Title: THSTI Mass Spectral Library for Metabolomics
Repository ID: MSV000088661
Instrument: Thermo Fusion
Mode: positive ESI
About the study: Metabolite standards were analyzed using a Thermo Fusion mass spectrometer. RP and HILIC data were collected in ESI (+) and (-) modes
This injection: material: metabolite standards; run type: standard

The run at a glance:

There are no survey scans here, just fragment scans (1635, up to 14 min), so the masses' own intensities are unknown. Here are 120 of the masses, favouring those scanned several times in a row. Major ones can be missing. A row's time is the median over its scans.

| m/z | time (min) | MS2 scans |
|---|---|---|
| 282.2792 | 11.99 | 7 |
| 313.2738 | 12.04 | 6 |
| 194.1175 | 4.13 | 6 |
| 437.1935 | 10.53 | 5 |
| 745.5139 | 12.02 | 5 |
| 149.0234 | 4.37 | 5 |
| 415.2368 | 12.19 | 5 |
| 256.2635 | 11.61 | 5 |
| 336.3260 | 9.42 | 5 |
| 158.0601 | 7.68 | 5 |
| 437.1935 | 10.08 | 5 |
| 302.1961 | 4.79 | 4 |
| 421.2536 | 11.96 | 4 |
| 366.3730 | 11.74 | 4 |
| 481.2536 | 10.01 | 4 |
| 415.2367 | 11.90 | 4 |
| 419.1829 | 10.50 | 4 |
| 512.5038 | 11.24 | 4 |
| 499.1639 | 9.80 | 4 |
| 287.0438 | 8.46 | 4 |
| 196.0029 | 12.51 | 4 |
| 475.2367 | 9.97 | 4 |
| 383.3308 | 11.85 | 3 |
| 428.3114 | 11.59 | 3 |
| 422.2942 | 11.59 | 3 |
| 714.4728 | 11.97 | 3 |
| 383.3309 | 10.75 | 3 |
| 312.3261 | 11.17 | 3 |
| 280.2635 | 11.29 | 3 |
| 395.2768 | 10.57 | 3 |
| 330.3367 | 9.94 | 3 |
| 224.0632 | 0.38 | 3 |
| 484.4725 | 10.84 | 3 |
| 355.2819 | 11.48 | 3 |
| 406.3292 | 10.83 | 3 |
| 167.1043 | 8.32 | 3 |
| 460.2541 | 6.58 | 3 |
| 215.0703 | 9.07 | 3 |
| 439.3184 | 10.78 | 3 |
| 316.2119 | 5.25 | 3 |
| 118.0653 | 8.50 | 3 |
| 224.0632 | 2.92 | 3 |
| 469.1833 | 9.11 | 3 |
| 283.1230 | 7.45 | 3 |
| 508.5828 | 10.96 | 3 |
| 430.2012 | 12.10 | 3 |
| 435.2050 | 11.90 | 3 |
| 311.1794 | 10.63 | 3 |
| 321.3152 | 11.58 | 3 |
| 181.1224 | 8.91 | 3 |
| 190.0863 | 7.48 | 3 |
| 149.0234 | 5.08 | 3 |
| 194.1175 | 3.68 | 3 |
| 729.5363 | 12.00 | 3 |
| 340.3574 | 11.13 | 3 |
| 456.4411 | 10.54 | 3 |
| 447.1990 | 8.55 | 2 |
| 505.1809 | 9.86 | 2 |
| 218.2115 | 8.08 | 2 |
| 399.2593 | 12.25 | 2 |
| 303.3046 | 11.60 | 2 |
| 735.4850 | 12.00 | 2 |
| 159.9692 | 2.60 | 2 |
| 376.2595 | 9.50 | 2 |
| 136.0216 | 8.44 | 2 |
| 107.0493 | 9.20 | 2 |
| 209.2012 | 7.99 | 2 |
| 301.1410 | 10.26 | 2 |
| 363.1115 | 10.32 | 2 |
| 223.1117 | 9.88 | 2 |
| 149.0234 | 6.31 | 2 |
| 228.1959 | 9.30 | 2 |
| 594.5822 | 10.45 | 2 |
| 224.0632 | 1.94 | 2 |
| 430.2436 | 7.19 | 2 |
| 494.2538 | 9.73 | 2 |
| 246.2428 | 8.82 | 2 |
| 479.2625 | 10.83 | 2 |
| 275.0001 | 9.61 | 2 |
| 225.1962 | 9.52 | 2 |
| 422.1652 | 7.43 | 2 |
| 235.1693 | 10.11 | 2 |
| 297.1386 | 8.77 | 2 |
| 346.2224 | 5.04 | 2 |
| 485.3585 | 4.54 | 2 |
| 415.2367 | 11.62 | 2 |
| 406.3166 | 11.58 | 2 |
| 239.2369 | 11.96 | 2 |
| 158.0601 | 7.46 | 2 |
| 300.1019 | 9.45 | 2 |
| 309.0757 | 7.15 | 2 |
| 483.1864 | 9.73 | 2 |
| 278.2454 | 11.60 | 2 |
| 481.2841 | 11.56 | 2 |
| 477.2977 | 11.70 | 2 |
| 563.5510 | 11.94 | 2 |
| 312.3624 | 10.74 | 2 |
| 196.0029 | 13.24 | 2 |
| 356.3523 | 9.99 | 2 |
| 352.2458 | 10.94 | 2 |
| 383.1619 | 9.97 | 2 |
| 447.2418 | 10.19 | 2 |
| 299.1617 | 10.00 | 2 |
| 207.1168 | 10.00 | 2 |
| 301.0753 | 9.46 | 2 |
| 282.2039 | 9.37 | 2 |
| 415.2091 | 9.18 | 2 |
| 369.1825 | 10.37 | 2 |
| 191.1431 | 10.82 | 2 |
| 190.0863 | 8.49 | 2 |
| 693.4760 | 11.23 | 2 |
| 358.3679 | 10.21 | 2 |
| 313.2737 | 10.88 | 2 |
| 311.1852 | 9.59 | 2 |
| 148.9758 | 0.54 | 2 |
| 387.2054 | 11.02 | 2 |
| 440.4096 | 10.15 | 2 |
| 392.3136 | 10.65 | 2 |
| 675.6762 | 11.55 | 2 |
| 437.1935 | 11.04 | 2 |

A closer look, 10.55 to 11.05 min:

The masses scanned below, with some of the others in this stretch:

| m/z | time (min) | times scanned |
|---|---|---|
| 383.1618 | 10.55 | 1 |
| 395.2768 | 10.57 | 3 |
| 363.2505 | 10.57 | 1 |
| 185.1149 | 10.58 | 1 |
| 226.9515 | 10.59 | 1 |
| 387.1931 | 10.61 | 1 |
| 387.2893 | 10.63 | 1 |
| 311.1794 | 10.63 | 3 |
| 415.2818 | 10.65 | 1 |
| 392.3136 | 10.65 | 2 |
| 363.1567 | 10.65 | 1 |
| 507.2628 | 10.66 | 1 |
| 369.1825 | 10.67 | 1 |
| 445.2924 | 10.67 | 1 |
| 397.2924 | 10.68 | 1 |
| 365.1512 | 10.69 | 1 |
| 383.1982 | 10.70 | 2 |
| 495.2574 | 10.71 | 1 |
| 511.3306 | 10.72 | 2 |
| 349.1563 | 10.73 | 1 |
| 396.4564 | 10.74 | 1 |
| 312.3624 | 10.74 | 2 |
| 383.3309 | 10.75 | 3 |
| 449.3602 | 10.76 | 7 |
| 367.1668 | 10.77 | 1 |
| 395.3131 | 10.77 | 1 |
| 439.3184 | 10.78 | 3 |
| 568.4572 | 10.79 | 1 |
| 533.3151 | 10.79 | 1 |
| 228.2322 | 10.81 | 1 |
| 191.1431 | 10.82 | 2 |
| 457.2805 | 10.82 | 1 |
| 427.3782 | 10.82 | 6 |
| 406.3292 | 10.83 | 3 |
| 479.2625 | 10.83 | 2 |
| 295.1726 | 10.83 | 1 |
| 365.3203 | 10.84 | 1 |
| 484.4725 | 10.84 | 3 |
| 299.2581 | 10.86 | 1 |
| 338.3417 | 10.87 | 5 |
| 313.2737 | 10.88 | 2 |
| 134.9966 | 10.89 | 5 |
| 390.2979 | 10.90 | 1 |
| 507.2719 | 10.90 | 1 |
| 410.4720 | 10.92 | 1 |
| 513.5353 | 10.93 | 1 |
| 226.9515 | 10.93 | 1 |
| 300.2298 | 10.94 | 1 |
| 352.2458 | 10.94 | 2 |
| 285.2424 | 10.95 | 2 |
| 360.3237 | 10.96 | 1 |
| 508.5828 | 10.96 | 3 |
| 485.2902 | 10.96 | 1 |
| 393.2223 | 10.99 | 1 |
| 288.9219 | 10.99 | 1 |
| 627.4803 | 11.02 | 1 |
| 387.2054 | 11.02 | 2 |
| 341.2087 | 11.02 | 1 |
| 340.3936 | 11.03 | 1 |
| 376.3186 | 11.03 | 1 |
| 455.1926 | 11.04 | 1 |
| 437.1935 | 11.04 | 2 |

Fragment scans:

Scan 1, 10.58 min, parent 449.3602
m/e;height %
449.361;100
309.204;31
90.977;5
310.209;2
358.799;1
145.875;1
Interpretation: Ion C26H50NaO4+, likely [M+Na]+ of C26H50O4; structure open. This scan alone may not settle the call. Estimated probability 0.90.
Structure candidates for C26H50O4 [M+Na]+, most likely first: bis(8-methylnonyl) hexanedioate, CC(C)CCCCCCCOC(=O)CCCCC(=O)OCCCCCCCC(C)C, p=8% | didecyl hexanedioate, CCCCCCCCCCOC(=O)CCCCC(=O)OCCCCCCCCCC, p=4% | bis(2-propylheptyl) hexanedioate, CCCCCC(CCC)COC(=O)CCCCC(=O)OCC(CCC)CCCCC, p=3% | something else, p=85%
Annotated peaks: 449.361 C26H50NaO4+ precursor | 309.204 C16H30NaO4+ (loss of C10H20)

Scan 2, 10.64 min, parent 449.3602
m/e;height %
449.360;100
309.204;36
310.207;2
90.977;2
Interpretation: Ion C26H50NaO4+, likely [M+Na]+ of C26H50O4; structure open. This scan alone may not settle the call. Estimated probability 0.90.
Structure candidates for C26H50O4 [M+Na]+, most likely first: bis(8-methylnonyl) hexanedioate, CC(C)CCCCCCCOC(=O)CCCCC(=O)OCCCCCCCC(C)C, p=8% | didecyl hexanedioate, CCCCCCCCCCOC(=O)CCCCC(=O)OCCCCCCCCCC, p=4% | bis(2-propylheptyl) hexanedioate, CCCCCC(CCC)COC(=O)CCCCC(=O)OCC(CCC)CCCCC, p=3% | something else, p=85%
Annotated peaks: 449.360 C26H50NaO4+ precursor | 309.204 C16H30NaO4+ (loss of C10H20)

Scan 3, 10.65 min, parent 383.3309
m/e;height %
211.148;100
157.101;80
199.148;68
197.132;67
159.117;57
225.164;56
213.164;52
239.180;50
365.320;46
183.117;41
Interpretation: The ion is C27H43O+. Estimated probability 1.00. Likely class: Steroids and steroid derivatives.
Structure candidates, most likely first: CC(C)CCCC(C)C1CC=C2C3=C(CCC21C)C1(C)CCC(O)CC1=CC3 as [M+H]+, p=8% | CC(C)CCCC(C)C1CCC2C3C(O)C=C4CC(O)CCC4(C)C3CC(O)C12C as [M+H-2H2O]+, p=6% | something else, p=86%
Annotated peaks: 365.320 C27H41+ (loss of H2O) | 239.180 C18H23+ (loss of C9H20O) | 225.164 C17H21+ (loss of C10H22O) | 213.164 C16H21+ (loss of C11H22O) | 211.148 C16H19+ (loss of C11H24O) | 199.148 C15H19+ (loss of C12H24O) | 197.132 C15H17+ (loss of C12H26O) | 183.117 C14H15+ | 159.117 C12H15+ | 157.101 C12H13+

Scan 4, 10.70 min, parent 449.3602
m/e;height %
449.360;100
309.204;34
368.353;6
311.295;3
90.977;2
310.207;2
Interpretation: Ion C26H50NaO4+, likely [M+Na]+ of C26H50O4; structure open. Estimated probability 0.97. Likely class: Fatty Acyls.
Structure candidates for C26H50O4 [M+Na]+, most likely first: bis(8-methylnonyl) hexanedioate, CC(C)CCCCCCCOC(=O)CCCCC(=O)OCCCCCCCC(C)C, p=24% | bis(2-propylheptyl) hexanedioate, CCCCCC(CCC)COC(=O)CCCCC(=O)OCC(CCC)CCCCC, p=13% | bis(2-ethyloctyl) hexanedioate, CCCCCCC(CC)COC(=O)CCCCC(=O)OCC(CC)CCCCCC, p=5% | bis(5-methyl-2-propan-2-ylhexyl) hexanedioate, CC(C)CCC(COC(=O)CCCCC(=O)OCC(CCC(C)C)C(C)C)C(C)C, p=4% | something else, p=54%
Annotated peaks: 449.360 C26H50NaO4+ precursor | 311.295 C20H39O2+ (loss of C6H11NaO2) | 309.204 C16H30NaO4+ (loss of C10H20)

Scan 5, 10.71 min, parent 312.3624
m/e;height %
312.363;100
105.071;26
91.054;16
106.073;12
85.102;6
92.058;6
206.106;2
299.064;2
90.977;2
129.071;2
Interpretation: Low-mass fragments fit 91.054 C7H7+, 85.102 C6H13+. Commonly read as 91.054 (benzyl or tropylium), though other structures fit.

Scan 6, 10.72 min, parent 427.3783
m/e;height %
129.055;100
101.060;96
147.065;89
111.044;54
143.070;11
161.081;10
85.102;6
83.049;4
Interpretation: Ion C26H51O4+, likely [M+H]+ of C26H50O4; structure open. Estimated probability 0.99. Likely class: Fatty Acyls.
Structure candidates for C26H50O4 [M+H]+, most likely first: bis(8-methylnonyl) hexanedioate, CC(C)CCCCCCCOC(=O)CCCCC(=O)OCCCCCCCC(C)C, p=7% | didecyl hexanedioate, CCCCCCCCCCOC(=O)CCCCC(=O)OCCCCCCCCCC, p=3% | something else, p=90%
Annotated peaks: 161.081 C7H13O4+ | 147.065 C6H11O4+ | 143.070 C7H11O3+ | 129.055 C6H9O3+ | 111.044 C6H7O2+ | 101.060 C5H9O2+ | 85.102 C6H13+ | 83.049 C5H7O+

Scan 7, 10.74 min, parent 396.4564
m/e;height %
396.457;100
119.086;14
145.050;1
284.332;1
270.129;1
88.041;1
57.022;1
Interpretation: Tentative composition C27H58N+.

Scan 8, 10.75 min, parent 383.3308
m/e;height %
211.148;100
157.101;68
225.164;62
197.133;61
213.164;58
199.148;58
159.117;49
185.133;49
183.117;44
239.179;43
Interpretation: The ion is C27H43O+. Estimated probability 1.00. Likely class: Steroids and steroid derivatives.
Structure candidates, most likely first: CC(C)CCCC(C)C1CC=C2C3=C(CCC21C)C1(C)CCC(O)CC1=CC3 as [M+H]+, p=8% | CC(C)CCCC(C)C1CCC2C3C(O)C=C4CC(O)CCC4(C)C3CC(O)C12C as [M+H-2H2O]+, p=6% | something else, p=86%
Annotated peaks: 239.179 C18H23+ (loss of C9H20O) | 225.164 C17H21+ (loss of C10H22O) | 213.164 C16H21+ (loss of C11H22O) | 211.148 C16H19+ (loss of C11H24O) | 199.148 C15H19+ (loss of C12H24O) | 197.133 C15H17+ (loss of C12H26O) | 185.133 C14H17+ (loss of C13H26O) | 183.117 C14H15+ | 159.117 C12H15+ | 157.101 C12H13+

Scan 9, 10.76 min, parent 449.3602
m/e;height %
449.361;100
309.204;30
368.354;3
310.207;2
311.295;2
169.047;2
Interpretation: Ion C26H50NaO4+, likely [M+Na]+ of C26H50O4; structure open. Estimated probability 0.98. Likely class: Fatty Acyls.
Structure candidates for C26H50O4 [M+Na]+, most likely first: bis(8-methylnonyl) hexanedioate, CC(C)CCCCCCCOC(=O)CCCCC(=O)OCCCCCCCC(C)C, p=24% | bis(2-propylheptyl) hexanedioate, CCCCCC(CCC)COC(=O)CCCCC(=O)OCC(CCC)CCCCC, p=13% | bis(2-ethyloctyl) hexanedioate, CCCCCCC(CC)COC(=O)CCCCC(=O)OCC(CC)CCCCCC, p=5% | bis(5-methyl-2-propan-2-ylhexyl) hexanedioate, CC(C)CCC(COC(=O)CCCCC(=O)OCC(CCC(C)C)C(C)C)C(C)C, p=4% | something else, p=54%
Annotated peaks: 449.361 C26H50NaO4+ precursor | 311.295 C20H39O2+ (loss of C6H11NaO2) | 309.204 C16H30NaO4+ (loss of C10H20) | 169.047 C6H10NaO4+

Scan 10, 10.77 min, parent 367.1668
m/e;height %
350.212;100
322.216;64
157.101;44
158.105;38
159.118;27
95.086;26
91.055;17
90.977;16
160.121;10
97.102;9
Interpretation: Low-mass fragments fit 157.101 C12H13+, 97.102 C7H13+, 95.086 C7H11+, 91.055 C7H7+. Commonly read as 91.055 (benzyl or tropylium), though other structures fit.

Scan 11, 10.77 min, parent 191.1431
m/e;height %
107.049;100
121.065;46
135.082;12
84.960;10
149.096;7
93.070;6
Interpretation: The ion is C13H19O+. Estimated probability 1.00.
Annotated peaks: 149.096 C10H13O+ (loss of C3H6) | 135.082 C9H11O+ (loss of C4H8) | 121.065 C8H9O+ (loss of C5H10) | 107.049 C7H7O+ (loss of C6H12) | 93.070 C7H9+ (loss of C6H10O)

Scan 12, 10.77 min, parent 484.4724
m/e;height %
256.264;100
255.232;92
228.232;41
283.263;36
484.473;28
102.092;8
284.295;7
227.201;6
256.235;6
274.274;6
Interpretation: Tentative composition C30H62NO3+. Estimated probability 0.75.
Annotated peaks: 484.473 C30H62NO3+ precursor | 284.295 C18H38NO+ | 283.263 C18H35O2+ | 274.274 C16H36NO2+ | 256.264 C16H34NO+ | 255.232 C16H31O2+ | 228.232 C14H30NO+ | 227.201 C14H27O2+ | 102.092 C5H12NO+

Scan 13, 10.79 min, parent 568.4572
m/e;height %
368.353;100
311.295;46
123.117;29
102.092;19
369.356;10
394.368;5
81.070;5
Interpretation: The ion is C33H62NO6+. Estimated probability 0.99. Likely class: Fatty Acyls.
Annotated peaks: 394.368 C25H48NO2+ (loss of C8H14O4) | 368.353 C23H46NO2+ | 311.295 C20H39O2+ | 123.117 C9H15+ | 102.092 C5H12NO+ | 81.070 C6H9+

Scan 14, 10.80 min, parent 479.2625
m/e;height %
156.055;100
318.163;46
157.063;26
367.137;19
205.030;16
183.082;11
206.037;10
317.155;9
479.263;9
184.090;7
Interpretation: Tentative composition C25H44NaO3S2+. Estimated probability 0.65.
Annotated peaks: 479.263 C25H44NaO3S2+ precursor | 367.137 C17H28NaO3S2+ (loss of C8H16) | 318.163 C17H27NaO2S+• | 317.155 C17H26NaO2S+ (loss of C8H18OS) | 157.063 C9H10NaO+

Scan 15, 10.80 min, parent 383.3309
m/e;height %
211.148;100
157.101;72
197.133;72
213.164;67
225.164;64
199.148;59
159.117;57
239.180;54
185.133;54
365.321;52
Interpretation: The ion is C27H43O+. Estimated probability 1.00. Likely class: Steroids and steroid derivatives.
Structure candidates, most likely first: CC(C)CCCC(C)C1CC=C2C3=C(CCC21C)C1(C)CCC(O)CC1=CC3 as [M+H]+, p=8% | CC(C)CCCC(C)C1CCC2C3C(O)C=C4CC(O)CCC4(C)C3CC(O)C12C as [M+H-2H2O]+, p=6% | something else, p=86%
Annotated peaks: 365.321 C27H41+ (loss of H2O) | 239.180 C18H23+ (loss of C9H20O) | 225.164 C17H21+ (loss of C10H22O) | 213.164 C16H21+ (loss of C11H22O) | 211.148 C16H19+ (loss of C11H24O) | 199.148 C15H19+ (loss of C12H24O) | 197.133 C15H17+ (loss of C12H26O) | 185.133 C14H17+ (loss of C13H26O) | 159.117 C12H15+ | 157.101 C12H13+

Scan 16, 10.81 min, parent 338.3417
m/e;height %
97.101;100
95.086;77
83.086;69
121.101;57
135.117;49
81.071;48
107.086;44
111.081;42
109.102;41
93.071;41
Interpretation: Ion C22H44NO+, likely [M+H]+ of C22H43NO; structure open. Estimated probability 0.96. Likely class: Fatty Acyls.
Annotated peaks: 135.117 C10H15+ | 121.101 C9H13+ | 111.081 C7H11O+ | 109.102 C8H13+ | 107.086 C8H11+ | 97.101 C7H13+ | 95.086 C7H11+ | 93.071 C7H9+ | 83.086 C6H11+ | 81.071 C6H9+

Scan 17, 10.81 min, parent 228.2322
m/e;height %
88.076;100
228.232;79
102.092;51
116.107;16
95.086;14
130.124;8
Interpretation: The ion is C14H30NO+. Estimated probability 1.00. Likely class: Fatty Acyls.
Annotated peaks: 228.232 C14H30NO+ precursor | 130.124 C7H16NO+ (loss of C7H14) | 116.107 C6H14NO+ (loss of C8H16) | 102.092 C5H12NO+ (loss of C9H18) | 95.086 C7H11+ | 88.076 C4H10NO+ (loss of C10H20)

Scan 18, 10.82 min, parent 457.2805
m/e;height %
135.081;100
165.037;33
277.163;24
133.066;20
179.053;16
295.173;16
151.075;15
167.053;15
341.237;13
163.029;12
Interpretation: Ion C25H45O3S2+, likely [M+H]+ of C25H44O3S2; structure open. Estimated probability 0.79.
Annotated peaks: 295.173 C17H27O2S+ (loss of C8H18OS) | 277.163 C17H25OS+ | 179.053 C10H11OS+ | 167.053 C9H11OS+ | 165.037 C9H9OS+ | 151.075 C9H11O2+ | 135.081 C9H11O+ | 133.066 C9H9O+

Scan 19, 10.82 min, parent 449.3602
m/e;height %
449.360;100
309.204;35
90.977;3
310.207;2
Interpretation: Ion C26H50NaO4+, likely [M+Na]+ of C26H50O4; structure open. Estimated probability 0.99. Likely class: Fatty Acyls.
Structure candidates for C26H50O4 [M+Na]+, most likely first: bis(8-methylnonyl) hexanedioate, CC(C)CCCCCCCOC(=O)CCCCC(=O)OCCCCCCCC(C)C, p=24% | bis(2-propylheptyl) hexanedioate, CCCCCC(CCC)COC(=O)CCCCC(=O)OCC(CCC)CCCCC, p=13% | bis(2-ethyloctyl) hexanedioate, CCCCCCC(CC)COC(=O)CCCCC(=O)OCC(CC)CCCCCC, p=5% | bis(5-methyl-2-propan-2-ylhexyl) hexanedioate, CC(C)CCC(COC(=O)CCCCC(=O)OCC(CCC(C)C)C(C)C)C(C)C, p=4% | something else, p=54%
Annotated peaks: 449.360 C26H50NaO4+ precursor | 309.204 C16H30NaO4+ (loss of C10H20)

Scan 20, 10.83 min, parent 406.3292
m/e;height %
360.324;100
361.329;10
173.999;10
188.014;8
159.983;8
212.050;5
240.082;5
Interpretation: Tentative composition C23H45NNaO3+. This scan alone may not settle the call. Estimated probability 0.90.
Structure candidates for C23H45NO3 [M+Na]+, most likely first: Serinolamide A, CCCCCCCCCCCCCC=CCCC(=O)N(C)C(CO)COC, p=21% | 11-(dodecanoylamino)undecanoic acid, CCCCCCCCCCCC(=O)NCCCCCCCCCCC(=O)O, p=3% | something else, p=76%
Annotated peaks: 360.324 C22H43NNaO+ (loss of CH2O2)

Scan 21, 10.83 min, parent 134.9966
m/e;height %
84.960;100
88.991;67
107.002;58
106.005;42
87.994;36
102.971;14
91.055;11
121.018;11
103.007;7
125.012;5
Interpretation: Probably not a sample metabolite as such: calcium adduct ion, CaC2H7O4+. Estimated probability 0.92.

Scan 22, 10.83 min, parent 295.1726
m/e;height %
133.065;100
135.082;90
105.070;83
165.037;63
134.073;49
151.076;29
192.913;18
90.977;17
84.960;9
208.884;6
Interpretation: Tentative composition C17H27O2S+. Estimated probability 0.79.
Annotated peaks: 165.037 C9H9OS+ (loss of C8H18O) | 151.076 C9H11O2+ (loss of C8H16S) | 135.082 C9H11O+ (loss of C8H16OS) | 134.073 C9H10O+• | 133.065 C9H9O+ (loss of C8H18OS) | 105.070 C8H9+ (loss of C9H18O2S)

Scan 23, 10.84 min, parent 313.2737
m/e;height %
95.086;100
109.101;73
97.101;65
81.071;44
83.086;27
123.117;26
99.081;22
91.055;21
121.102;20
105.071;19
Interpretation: The ion is C19H37O3+. Estimated probability 1.00. Likely class: Fatty Acyls.
Annotated peaks: 123.117 C9H15+ (loss of C10H22O3) | 121.102 C9H13+ | 109.101 C8H13+ | 105.071 C8H9+ | 99.081 C6H11O+ | 97.101 C7H13+ | 95.086 C7H11+ | 91.055 C7H7+ | 83.086 C6H11+ | 81.071 C6H9+

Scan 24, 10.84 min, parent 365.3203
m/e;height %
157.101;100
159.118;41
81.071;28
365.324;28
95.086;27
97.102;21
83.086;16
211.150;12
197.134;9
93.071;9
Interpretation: Tentative composition C27H41+. Estimated probability 0.78.
Annotated peaks: 365.324 C27H41+ precursor | 197.134 C15H17+ (loss of C12H24) | 159.118 C12H15+ | 157.101 C12H13+ | 97.102 C7H13+ | 95.086 C7H11+ | 93.071 C7H9+ | 83.086 C6H11+ | 81.071 C6H9+

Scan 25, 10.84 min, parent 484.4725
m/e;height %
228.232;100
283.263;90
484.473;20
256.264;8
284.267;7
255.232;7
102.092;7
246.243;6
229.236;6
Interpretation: Tentative composition C30H62NO3+. Estimated probability 0.84. Likely class: Fatty Acyls.
Structure candidates for C30H61NO3 [M+H]+, most likely first: CCCCCCCCCCCCCCCC(=O)OCCN(CCO)CCCCCCCCCC (in silico), p=10% | something else, p=90%
Annotated peaks: 484.473 C30H62NO3+ precursor | 283.263 C18H35O2+ | 256.264 C16H34NO+ | 255.232 C16H31O2+ | 246.243 C14H32NO2+ | 228.232 C14H30NO+ | 102.092 C5H12NO+

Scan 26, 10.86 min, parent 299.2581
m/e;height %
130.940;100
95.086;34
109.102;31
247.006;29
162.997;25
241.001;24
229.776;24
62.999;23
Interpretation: Ion C18H35O3+, likely [M+H]+ of C18H34O3; structure open.

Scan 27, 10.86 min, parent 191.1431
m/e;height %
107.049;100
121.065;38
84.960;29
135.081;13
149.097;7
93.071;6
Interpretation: The ion is C13H19O+. Estimated probability 1.00.
Annotated peaks: 149.097 C10H13O+ (loss of C3H6) | 135.081 C9H11O+ (loss of C4H8) | 121.065 C8H9O+ (loss of C5H10) | 107.049 C7H7O+ (loss of C6H12) | 93.071 C7H9+ (loss of C6H10O)

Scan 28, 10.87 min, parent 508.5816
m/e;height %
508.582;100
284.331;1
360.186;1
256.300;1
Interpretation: Ion C35H74N+, likely [M+H]+ of C35H73N; structure open. Estimated probability 0.78. Likely class: Organonitrogen compounds.
Structure candidates, most likely first: N-hexadecyl-N-methyloctadecan-1-amine, CCCCCCCCCCCCCCCCCCN(C)CCCCCCCCCCCCCCCC as [M+H]+, p=41% | heptadecyl-hexadecyl-dimethylazanium, CCCCCCCCCCCCCCCCC[N+](C)(C)CCCCCCCCCCCCCCCC as [M]+, p=3% | something else, p=56%
Annotated peaks: 508.582 C35H74N+ precursor | 284.331 C19H42N+ | 256.300 C17H38N+

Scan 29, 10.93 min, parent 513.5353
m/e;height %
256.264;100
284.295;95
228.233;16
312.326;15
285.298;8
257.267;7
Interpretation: Tentative composition C35H70Na+. This ion alone may not settle the call. Some main peaks are unassigned, so the spectrum may be mixed.

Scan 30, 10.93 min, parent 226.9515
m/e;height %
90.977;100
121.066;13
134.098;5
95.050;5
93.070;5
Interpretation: Reads as salt cluster ion. This scan alone may not settle the call. Estimated probability 0.93.

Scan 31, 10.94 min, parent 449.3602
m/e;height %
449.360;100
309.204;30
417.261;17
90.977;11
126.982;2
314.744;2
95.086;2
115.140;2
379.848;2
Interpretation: Ion C26H50NaO4+, likely [M+Na]+ of C26H50O4; structure open. Estimated probability 0.96.
Structure candidates for C26H50O4 [M+Na]+, most likely first: bis(8-methylnonyl) hexanedioate, CC(C)CCCCCCCOC(=O)CCCCC(=O)OCCCCCCCC(C)C, p=10% | didecyl hexanedioate, CCCCCCCCCCOC(=O)CCCCC(=O)OCCCCCCCCCC, p=5% | something else, p=85%
Annotated peaks: 449.360 C26H50NaO4+ precursor | 309.204 C16H30NaO4+ (loss of C10H20) | 95.086 C7H11+

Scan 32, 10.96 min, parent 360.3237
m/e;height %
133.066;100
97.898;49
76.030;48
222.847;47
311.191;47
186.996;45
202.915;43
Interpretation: The ion is C22H43NNaO+. This ion alone may not settle the call. Some main peaks are unassigned, so the spectrum may be mixed.

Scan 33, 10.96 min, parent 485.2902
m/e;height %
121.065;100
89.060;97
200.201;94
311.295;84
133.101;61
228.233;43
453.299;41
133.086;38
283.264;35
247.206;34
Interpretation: [M+H]+ of C29H40O6; best candidate, uncertain: CCCc1ccc(C2OC(C(O)CO)C3OC(c4ccc(CCC)cc4)OC(CCC)C3O2)cc1. This ion alone may not settle the call. Estimated probability 0.51.
Annotated peaks: 283.264 C18H35O2+ | 247.206 C17H27O+ | 133.101 C10H13+ | 121.065 C8H9O+

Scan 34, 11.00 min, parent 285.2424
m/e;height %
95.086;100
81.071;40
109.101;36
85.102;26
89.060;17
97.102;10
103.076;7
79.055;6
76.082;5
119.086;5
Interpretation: The ion is C17H33O3+. Estimated probability 1.00.
Annotated peaks: 119.086 C9H11+ | 109.101 C8H13+ (loss of C9H20O3) | 103.076 C5H11O2+ (loss of C12H22O) | 97.102 C7H13+ (loss of C10H20O3) | 95.086 C7H11+ (loss of C10H22O3) | 85.102 C6H13+ | 81.071 C6H9+ | 79.055 C6H7+

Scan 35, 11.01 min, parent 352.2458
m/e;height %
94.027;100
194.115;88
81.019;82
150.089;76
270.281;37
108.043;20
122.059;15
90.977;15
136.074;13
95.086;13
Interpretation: Ion C18H35NNaO4+, likely [M+Na]+ of C18H35NO4; structure open. Estimated probability 0.72.
Structure candidates for C18H35NO4 [M+Na]+, most likely first: CCCCCCCCC1OOC(CCCCCCCC(N)=O)O1 (in silico), p=19% | something else, p=81%
Annotated peaks: 194.115 C9H17NNaO2+ (loss of C9H18O2) | 150.089 C7H13NNaO+ | 136.074 C6H11NNaO+ | 122.059 C5H9NNaO+ | 108.043 C4H7NNaO+ | 95.086 C7H11+ | 94.027 C3H5NNaO+

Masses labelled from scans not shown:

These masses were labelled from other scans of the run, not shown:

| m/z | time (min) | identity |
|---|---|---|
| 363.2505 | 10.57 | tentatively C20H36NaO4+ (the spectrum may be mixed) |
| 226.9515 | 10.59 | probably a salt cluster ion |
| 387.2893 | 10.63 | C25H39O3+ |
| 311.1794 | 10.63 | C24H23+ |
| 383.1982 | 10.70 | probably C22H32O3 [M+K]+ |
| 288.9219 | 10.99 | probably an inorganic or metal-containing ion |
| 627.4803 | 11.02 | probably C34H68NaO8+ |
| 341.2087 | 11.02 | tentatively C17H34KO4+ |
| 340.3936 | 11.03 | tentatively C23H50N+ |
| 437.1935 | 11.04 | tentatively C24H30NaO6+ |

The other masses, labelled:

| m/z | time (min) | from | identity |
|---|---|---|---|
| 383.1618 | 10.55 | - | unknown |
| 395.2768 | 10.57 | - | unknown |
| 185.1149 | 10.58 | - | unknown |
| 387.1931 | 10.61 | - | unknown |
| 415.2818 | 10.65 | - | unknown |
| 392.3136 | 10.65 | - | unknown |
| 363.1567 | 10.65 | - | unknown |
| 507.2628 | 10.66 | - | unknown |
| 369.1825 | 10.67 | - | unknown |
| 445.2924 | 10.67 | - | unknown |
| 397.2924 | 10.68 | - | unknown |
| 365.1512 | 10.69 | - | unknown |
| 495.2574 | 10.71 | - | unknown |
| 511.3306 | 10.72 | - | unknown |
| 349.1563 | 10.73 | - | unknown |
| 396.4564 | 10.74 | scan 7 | tentatively C27H58N+ |
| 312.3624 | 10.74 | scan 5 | unknown |
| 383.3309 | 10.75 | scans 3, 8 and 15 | C27H43O+ |
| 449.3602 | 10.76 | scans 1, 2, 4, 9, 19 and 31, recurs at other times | probably C26H50O4 [M+Na]+ (perhaps background, or a peak's tail) |
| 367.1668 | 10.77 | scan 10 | unknown |
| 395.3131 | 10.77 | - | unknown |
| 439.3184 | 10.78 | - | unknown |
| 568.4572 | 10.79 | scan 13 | C33H62NO6+ |
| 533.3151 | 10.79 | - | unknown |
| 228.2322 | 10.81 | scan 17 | C14H30NO+ |
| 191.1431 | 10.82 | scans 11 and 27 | C13H19O+ |
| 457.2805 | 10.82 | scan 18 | probably C25H44O3S2 [M+H]+ |
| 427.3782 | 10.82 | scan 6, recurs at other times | probably C26H50O4 [M+H]+ (perhaps background, or a peak's tail) |
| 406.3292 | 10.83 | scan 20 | tentatively C23H45NNaO3+ |
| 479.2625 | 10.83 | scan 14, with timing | probably [M+Na]+ of the molecule that gives 457.2805 (C25H44O3S2) |
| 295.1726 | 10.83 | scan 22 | tentatively C17H27O2S+ |
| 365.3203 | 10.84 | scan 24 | tentatively C27H41+ |
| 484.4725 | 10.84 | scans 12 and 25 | tentatively C30H62NO3+ |
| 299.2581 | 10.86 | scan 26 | probably C18H34O3 [M+H]+ |
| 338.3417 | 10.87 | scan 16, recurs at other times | probably C22H43NO [M+H]+ (perhaps background, or a peak's tail) |
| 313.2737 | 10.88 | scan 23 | C19H37O3+ |
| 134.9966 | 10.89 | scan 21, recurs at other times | probably a calcium adduct ion (perhaps background, or a peak's tail) |
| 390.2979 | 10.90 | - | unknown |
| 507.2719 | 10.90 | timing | probably [M+Na]+ of the molecule that gives 485.2902 (C29H40O6) |
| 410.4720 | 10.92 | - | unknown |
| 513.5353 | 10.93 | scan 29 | tentatively C35H70Na+ (the spectrum may be mixed) |
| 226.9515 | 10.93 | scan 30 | probably a salt cluster ion |
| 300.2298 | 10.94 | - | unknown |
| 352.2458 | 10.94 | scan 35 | probably C18H35NO4 [M+Na]+ |
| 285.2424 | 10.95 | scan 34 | C17H33O3+ |
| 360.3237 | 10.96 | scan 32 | probably C22H43NNaO+ (the spectrum may be mixed) |
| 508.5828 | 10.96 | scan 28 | probably C35H73N [M+H]+ |
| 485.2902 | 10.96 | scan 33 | tentatively CCCc1ccc(C2OC(C(O)CO)C3OC(c4ccc(CCC)cc4)OC(CCC)C3O2)cc1, C29H40O6 [M+H]+ |
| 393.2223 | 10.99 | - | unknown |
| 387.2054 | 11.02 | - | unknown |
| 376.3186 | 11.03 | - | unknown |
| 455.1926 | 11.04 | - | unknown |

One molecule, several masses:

- At 10.82 min, 2 masses probably come from one molecule, C25H44O3S2: 457.2805 [M+H]+ and 479.2625 [M+Na]+.
- At 10.96 min, 2 masses probably come from one molecule, tentatively CCCc1ccc(C2OC(C(O)CO)C3OC(c4ccc(CCC)cc4)OC(CCC)C3O2)cc1 (C29H40O6): 485.2902 [M+H]+ and 507.2719 [M+Na]+.